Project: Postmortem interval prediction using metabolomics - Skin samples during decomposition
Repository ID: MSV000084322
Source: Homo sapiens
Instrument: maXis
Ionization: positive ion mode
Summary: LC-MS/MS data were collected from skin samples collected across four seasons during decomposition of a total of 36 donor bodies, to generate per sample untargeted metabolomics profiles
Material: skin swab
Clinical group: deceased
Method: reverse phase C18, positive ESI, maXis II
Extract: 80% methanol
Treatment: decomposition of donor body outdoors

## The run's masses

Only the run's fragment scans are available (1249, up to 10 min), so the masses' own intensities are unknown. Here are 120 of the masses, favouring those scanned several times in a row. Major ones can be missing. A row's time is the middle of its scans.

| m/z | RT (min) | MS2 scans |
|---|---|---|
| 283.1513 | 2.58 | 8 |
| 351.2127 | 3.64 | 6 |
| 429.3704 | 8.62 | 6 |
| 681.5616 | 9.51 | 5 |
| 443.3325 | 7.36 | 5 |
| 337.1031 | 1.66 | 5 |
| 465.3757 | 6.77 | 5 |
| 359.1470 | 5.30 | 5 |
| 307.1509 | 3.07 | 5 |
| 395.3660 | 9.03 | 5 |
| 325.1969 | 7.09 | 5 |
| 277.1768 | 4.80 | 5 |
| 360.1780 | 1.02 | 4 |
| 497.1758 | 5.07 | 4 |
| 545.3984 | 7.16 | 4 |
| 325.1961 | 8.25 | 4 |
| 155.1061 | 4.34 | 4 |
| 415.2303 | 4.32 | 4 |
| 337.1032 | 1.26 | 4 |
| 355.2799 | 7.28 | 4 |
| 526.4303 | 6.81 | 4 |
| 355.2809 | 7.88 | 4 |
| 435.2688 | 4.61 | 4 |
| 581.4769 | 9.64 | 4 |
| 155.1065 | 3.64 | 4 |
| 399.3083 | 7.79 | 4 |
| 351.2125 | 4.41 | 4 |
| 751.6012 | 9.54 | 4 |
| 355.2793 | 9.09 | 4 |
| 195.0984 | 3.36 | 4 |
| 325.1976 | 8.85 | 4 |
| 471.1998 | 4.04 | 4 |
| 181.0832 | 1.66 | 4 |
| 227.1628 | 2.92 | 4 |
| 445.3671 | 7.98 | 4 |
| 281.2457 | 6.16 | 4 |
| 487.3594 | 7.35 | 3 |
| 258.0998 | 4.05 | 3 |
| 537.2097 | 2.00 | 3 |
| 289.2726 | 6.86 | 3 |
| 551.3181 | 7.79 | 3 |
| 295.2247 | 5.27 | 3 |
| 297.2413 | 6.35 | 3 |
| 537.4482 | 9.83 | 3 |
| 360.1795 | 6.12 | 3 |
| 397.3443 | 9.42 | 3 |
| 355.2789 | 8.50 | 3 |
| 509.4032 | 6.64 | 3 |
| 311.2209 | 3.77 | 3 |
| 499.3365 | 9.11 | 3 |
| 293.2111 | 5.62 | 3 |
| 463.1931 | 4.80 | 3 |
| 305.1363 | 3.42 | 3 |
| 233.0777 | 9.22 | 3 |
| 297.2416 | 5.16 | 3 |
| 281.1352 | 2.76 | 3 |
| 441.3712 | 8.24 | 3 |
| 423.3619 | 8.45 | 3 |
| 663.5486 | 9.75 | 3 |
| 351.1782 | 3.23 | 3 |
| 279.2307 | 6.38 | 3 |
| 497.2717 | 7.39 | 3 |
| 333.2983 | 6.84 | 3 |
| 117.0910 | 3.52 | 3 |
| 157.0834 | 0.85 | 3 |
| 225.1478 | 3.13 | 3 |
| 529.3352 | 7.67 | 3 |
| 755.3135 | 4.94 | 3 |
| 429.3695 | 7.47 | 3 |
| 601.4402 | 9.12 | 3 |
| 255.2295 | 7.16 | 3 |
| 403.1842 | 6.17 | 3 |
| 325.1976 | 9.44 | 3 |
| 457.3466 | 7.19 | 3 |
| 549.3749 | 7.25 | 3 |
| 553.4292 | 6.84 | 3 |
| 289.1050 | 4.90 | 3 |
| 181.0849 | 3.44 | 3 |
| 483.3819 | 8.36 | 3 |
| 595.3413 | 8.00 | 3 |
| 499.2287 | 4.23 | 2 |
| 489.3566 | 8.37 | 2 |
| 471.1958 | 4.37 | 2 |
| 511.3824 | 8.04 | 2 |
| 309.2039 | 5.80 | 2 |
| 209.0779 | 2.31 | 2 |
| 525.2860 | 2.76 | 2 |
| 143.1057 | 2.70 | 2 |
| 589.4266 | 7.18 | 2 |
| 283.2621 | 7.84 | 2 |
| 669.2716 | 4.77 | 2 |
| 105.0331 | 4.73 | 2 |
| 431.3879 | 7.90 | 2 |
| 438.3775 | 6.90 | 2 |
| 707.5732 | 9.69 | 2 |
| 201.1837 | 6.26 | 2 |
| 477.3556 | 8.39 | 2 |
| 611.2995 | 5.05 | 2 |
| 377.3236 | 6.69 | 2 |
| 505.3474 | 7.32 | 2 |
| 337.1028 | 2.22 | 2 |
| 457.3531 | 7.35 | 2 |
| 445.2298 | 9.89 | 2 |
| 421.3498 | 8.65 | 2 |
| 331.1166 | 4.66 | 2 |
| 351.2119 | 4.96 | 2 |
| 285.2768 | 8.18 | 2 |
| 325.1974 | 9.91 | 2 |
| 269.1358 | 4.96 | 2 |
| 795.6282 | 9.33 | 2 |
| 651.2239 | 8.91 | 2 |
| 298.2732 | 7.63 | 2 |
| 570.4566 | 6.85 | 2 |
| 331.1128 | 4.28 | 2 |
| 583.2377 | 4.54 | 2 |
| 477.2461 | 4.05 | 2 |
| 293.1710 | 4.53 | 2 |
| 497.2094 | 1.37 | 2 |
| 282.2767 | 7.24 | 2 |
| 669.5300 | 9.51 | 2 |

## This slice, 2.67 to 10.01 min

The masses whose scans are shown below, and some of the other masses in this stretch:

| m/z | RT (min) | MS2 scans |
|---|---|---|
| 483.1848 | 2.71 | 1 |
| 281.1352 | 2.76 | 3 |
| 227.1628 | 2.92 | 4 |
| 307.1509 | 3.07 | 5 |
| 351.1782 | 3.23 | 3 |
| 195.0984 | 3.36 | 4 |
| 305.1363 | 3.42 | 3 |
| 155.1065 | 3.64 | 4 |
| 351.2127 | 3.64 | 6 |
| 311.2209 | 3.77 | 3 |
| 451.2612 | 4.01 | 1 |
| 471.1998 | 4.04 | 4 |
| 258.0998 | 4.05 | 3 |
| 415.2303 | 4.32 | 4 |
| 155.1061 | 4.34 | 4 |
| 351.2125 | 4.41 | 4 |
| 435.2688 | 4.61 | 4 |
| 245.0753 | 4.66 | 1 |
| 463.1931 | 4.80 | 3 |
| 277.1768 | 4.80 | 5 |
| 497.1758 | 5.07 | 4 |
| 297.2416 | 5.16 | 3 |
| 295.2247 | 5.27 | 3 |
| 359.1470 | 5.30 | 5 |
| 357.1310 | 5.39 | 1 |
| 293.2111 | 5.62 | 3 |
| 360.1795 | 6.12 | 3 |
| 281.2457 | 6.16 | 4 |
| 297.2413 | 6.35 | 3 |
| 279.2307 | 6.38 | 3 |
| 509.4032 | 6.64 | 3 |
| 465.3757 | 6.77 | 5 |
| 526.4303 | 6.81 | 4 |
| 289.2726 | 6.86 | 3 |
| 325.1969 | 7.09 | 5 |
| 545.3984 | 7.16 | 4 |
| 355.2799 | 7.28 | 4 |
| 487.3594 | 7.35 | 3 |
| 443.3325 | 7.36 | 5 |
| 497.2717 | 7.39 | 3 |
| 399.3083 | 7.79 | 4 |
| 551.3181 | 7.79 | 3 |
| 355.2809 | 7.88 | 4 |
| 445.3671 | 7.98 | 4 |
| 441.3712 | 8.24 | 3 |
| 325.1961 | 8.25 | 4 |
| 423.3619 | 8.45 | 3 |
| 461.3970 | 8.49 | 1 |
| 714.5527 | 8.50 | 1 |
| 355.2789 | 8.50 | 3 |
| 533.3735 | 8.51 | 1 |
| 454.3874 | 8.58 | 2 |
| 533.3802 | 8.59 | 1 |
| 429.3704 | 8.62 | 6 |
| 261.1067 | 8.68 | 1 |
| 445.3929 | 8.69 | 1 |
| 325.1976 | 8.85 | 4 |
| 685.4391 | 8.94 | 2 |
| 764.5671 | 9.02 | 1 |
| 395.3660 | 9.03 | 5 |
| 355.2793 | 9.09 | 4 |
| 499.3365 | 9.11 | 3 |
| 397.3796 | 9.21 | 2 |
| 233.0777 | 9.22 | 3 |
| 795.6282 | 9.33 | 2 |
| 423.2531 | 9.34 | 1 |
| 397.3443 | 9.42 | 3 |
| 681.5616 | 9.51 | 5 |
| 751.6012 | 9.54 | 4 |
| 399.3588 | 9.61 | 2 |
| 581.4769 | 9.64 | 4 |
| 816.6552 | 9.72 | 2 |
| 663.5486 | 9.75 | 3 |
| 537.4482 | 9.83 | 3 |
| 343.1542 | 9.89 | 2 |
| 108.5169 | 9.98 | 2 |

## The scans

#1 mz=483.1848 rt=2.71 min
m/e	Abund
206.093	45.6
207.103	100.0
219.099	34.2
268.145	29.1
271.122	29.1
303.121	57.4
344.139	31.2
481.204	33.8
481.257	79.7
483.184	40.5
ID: Precursor loses C6H12O6 to 303.121.

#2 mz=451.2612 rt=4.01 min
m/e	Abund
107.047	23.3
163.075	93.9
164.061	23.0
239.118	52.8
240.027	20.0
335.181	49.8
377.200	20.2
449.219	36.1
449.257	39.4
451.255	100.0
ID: Ranked ion formulas (unconfirmed): C24H39N2O4S+, score 0.10.

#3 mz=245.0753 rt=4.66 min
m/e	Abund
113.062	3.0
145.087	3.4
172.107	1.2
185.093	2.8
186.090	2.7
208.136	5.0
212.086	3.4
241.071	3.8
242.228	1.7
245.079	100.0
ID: The ion is C12H14NaO4+. This ion alone may not settle the call.

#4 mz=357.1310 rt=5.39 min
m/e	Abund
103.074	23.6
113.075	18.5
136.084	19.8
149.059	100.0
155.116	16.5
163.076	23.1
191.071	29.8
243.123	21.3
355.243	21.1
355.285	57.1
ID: Tentative composition C20H21O6+. This ion alone may not settle the call. Much of the strong signal is not assigned to this ion.

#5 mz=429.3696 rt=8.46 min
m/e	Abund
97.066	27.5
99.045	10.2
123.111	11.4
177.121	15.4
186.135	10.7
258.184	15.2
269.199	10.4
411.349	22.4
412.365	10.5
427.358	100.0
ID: Tentative composition C29H49O2+. This scan alone may not settle the call.

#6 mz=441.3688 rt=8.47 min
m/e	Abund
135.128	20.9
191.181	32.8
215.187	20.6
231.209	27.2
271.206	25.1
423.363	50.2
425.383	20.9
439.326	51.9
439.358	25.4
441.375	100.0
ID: Tentative composition C30H49O2+. This scan alone may not settle the call. Much of the strong signal is not assigned to this ion.

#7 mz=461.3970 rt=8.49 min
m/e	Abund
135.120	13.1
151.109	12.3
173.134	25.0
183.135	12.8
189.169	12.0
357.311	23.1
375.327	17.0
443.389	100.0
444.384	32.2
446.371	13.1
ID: Tentative composition C30H53O3+.
Candidates for C30H52O3 [M+H]+, with the chance of each:
  Panaxadiol, CC1(C)CCCC(C)(C2CCC3(C)C2C(O)CC2C4(C)CCC(O)C(C)(C)C4CCC23C)O1 0.16
  24,25-Epoxysunpollenol, CC(CCC1OC1(C)C)C1CCC2(C)C3CCC4(C(C)(C)O)OCCCC4C3(C)CCC12C 0.05
  none of these 0.79
Fragment ions:
  173.134: C13H17+
  375.327: C25H43O2+ (C5H10O lost)
  443.389: C30H51O2+ (H2O lost)

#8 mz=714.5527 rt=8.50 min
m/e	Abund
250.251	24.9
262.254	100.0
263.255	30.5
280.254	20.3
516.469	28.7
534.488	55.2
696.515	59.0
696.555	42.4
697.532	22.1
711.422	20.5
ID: Tentatively the lipid HexCer 34:2;O3 (C40H75NO9, [M+H]+).
Fragment ions:
  250.251: C17H32N+
  262.254: C18H32N+
  534.488: C34H64NO3+
  697.532: C40H73O9+ (NH3 lost)

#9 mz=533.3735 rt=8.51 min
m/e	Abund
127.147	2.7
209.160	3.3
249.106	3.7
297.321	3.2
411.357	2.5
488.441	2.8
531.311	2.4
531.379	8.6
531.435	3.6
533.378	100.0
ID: Tentative composition C30H54NaO6+. This ion alone may not settle the call.

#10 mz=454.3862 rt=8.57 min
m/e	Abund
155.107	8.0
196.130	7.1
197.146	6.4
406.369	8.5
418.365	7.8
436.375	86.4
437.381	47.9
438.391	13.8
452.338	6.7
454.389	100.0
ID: The ion is C27H52NO4+. This scan alone may not settle the call.
Fragment ions:
  155.107: C9H15O2+
  406.369: C26H48NO2+ (CH4O2 lost)
  418.365: C27H48NO2+ (2 H2O lost)
  436.375: C27H50NO3+ (H2O lost)
  454.389: C27H52NO4+ (precursor)

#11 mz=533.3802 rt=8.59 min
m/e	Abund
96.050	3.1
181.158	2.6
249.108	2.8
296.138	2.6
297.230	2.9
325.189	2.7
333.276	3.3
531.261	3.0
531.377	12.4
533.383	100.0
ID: Tentative composition C30H54NaO6+. This ion alone may not settle the call.

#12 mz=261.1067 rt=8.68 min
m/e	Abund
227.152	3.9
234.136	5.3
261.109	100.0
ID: Tentative composition C13H18NaO4+. This ion alone may not settle the call.

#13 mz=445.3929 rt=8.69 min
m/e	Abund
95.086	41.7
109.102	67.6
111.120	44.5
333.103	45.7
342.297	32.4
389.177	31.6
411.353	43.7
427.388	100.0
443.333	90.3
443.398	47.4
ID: Small ions: 109.102 C8H13+.

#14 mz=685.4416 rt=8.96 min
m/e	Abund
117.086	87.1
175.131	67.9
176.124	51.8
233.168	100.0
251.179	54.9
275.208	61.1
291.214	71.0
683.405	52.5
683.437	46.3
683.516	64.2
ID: Tentative composition C42H63NaO4P+. This ion alone may not settle the call.

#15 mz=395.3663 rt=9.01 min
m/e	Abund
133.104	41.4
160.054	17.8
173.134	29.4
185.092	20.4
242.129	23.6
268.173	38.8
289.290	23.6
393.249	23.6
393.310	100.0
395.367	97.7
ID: Tentative composition C29H47+. This scan alone may not settle the call. Much of the strong signal is not assigned to this ion.

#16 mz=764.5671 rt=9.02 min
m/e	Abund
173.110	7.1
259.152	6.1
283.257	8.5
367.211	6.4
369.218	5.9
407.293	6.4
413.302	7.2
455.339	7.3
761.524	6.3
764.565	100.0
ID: Tentative composition C42H79NNaO9+. This ion alone may not settle the call.

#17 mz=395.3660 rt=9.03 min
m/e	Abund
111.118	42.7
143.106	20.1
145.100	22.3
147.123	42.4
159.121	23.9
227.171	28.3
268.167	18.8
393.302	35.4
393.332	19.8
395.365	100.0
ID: Tentative composition C29H47+. This scan alone may not settle the call. Much of the strong signal is not assigned to this ion.

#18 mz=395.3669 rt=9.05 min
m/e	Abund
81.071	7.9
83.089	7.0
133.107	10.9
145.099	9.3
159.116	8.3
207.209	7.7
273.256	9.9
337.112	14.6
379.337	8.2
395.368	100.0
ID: Tentative composition C29H47+. This scan alone may not settle the call.

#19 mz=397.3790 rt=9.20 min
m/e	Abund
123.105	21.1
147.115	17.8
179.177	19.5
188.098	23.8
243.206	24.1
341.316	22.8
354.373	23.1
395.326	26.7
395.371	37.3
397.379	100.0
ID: Precursor loses HNCO to 354.373, C4H8 to 341.316.

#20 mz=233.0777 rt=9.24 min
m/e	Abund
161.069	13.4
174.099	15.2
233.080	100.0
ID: The ion is C11H14NaO4+. This ion alone may not settle the call.

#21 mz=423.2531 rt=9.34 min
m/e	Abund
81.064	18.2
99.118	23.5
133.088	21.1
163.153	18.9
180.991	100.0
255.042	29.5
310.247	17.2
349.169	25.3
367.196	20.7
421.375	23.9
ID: Tentative composition C20H40O7P+. This scan alone may not settle the call. Much of the strong signal is not assigned to this ion.

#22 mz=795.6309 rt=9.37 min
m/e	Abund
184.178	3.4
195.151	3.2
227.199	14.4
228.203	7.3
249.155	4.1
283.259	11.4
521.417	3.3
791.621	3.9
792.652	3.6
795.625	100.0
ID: Tentative composition C45H88NaO9+. This ion alone may not settle the call.

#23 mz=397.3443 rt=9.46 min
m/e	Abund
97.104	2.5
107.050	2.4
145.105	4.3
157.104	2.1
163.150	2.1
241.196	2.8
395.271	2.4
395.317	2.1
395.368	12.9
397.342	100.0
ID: Tentative composition C28H45O+. This scan alone may not settle the call.

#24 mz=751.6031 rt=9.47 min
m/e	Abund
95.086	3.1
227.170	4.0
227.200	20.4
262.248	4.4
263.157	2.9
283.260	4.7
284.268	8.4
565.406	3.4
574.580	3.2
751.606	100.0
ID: Small ions: 95.086 C7H11+.

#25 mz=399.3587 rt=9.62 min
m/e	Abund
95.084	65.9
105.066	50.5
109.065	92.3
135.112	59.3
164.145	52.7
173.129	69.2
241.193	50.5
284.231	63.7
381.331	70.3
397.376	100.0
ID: Small ions: 164.145 C11H18N+, 135.112 C5H15N2O2+.

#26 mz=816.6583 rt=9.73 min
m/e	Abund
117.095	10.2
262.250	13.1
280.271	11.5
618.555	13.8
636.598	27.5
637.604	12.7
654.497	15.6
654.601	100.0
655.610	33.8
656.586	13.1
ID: Tentatively the lipid HexCer 40:1;O4 (C46H89NO10, [M+H]+).
Fragment ions:
  636.598: C40H78NO4+
  654.601: C40H80NO5+
  656.586: C39H78NO6+

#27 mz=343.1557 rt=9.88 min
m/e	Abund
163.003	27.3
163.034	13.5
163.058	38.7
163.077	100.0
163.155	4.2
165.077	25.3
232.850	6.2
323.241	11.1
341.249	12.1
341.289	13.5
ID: Likely Di(propylene glycol) dibenzoate, CC(COCC(C)OC(=O)c1ccccc1)OC(=O)c1ccccc1 (C20H22O5, [M+H]+). This scan alone may not settle the call.
Candidates for C20H22O5 [M+H]+, with the chance of each:
  Di(propylene glycol) dibenzoate, CC(COCC(C)OC(=O)c1ccccc1)OC(=O)c1ccccc1 0.77
  none of these 0.23
Fragment ions:
  163.077: C10H11O2+ (piece *CC(C)OC(=O)c1ccccc1)
  165.077: C6H13O5+

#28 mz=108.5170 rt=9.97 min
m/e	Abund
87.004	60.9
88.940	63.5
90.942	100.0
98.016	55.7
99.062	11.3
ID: Likely inorganic or metal-containing ion. This scan alone may not settle the call.

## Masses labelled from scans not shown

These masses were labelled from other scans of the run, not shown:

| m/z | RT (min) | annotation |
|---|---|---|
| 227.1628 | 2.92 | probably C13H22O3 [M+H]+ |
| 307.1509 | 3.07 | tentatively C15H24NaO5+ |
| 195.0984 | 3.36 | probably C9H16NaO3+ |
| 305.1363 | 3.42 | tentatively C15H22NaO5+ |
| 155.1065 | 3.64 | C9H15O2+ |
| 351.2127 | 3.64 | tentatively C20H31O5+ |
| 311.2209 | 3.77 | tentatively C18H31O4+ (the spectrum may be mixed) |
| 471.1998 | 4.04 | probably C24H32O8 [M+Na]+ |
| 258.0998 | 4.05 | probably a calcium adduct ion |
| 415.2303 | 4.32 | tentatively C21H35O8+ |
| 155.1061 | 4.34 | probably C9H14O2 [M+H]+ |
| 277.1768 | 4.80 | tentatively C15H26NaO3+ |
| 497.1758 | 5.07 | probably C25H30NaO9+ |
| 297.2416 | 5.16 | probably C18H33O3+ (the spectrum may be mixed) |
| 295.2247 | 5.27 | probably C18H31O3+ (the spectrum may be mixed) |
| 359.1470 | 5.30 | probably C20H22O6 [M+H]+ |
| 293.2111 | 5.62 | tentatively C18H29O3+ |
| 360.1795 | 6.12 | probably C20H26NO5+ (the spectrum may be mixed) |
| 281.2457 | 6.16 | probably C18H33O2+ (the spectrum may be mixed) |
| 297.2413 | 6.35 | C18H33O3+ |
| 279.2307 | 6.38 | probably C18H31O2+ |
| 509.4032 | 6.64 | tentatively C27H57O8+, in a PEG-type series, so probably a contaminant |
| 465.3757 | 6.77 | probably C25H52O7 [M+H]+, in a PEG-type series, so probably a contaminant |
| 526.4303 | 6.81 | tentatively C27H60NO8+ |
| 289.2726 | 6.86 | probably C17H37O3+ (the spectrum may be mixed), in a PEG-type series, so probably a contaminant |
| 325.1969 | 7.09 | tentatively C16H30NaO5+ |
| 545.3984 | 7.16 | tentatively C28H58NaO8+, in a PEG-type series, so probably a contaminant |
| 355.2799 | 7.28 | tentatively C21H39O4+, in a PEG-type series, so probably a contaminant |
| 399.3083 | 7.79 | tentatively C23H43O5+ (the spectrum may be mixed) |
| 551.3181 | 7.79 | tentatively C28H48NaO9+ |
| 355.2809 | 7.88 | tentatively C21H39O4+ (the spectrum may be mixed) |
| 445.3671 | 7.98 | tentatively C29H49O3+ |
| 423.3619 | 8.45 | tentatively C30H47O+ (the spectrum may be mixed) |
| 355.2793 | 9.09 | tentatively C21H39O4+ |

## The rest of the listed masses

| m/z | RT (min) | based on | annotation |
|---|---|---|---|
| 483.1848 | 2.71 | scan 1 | not assigned |
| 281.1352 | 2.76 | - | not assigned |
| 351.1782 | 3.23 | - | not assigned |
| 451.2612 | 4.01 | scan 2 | not assigned |
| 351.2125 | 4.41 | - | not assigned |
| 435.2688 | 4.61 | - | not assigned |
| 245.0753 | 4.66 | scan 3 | probably C12H14NaO4+ |
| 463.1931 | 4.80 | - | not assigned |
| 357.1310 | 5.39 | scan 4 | tentatively C20H21O6+ (the spectrum may be mixed) |
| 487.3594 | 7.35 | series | probably a PEG-type polymer or detergent, one of a series 44.026 Da apart in neutral mass |
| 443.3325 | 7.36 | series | probably a PEG-type polymer or detergent, one of a series 44.026 Da apart in neutral mass |
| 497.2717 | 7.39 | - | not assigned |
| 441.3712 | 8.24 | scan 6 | tentatively C30H49O2+ (the spectrum may be mixed) |
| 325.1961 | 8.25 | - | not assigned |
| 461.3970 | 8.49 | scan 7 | tentatively C30H53O3+ |
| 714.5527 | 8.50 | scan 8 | tentatively HexCer 34:2;O3, C40H75NO9 [M+H]+ |
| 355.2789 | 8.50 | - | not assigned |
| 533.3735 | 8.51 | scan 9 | tentatively C30H54NaO6+ |
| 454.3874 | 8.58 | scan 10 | probably C27H52NO4+ |
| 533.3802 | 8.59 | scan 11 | tentatively C30H54NaO6+ |
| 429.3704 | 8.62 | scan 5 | tentatively C29H49O2+ |
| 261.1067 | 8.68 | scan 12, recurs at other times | tentatively C13H18NaO4+ (perhaps background, or a peak's tail) |
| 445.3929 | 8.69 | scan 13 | not assigned |
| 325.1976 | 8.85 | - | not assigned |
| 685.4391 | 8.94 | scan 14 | tentatively C42H63NaO4P+ |
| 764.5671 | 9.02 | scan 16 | tentatively C42H79NNaO9+ |
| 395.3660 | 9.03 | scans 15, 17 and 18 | tentatively C29H47+ (the spectrum may be mixed) |
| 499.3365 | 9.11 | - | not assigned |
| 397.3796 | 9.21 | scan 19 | not assigned |
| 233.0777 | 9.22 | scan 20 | probably C11H14NaO4+ |
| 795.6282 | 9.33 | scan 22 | tentatively C45H88NaO9+ |
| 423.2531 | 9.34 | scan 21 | tentatively C20H40O7P+ (the spectrum may be mixed) |
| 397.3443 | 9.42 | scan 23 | tentatively C28H45O+ |
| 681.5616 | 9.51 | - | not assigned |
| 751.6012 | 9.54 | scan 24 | not assigned |
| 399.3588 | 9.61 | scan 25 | not assigned |
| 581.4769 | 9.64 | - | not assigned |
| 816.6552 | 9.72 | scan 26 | tentatively HexCer 40:1;O4, C46H89NO10 [M+H]+ |
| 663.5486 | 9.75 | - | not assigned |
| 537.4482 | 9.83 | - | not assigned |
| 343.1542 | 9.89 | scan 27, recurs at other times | likely Di(propylene glycol) dibenzoate, C20H22O5 [M+H]+, usually a lab contaminant (perhaps background, or a peak's tail) |
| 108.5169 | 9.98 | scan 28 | probably an inorganic or metal-containing ion |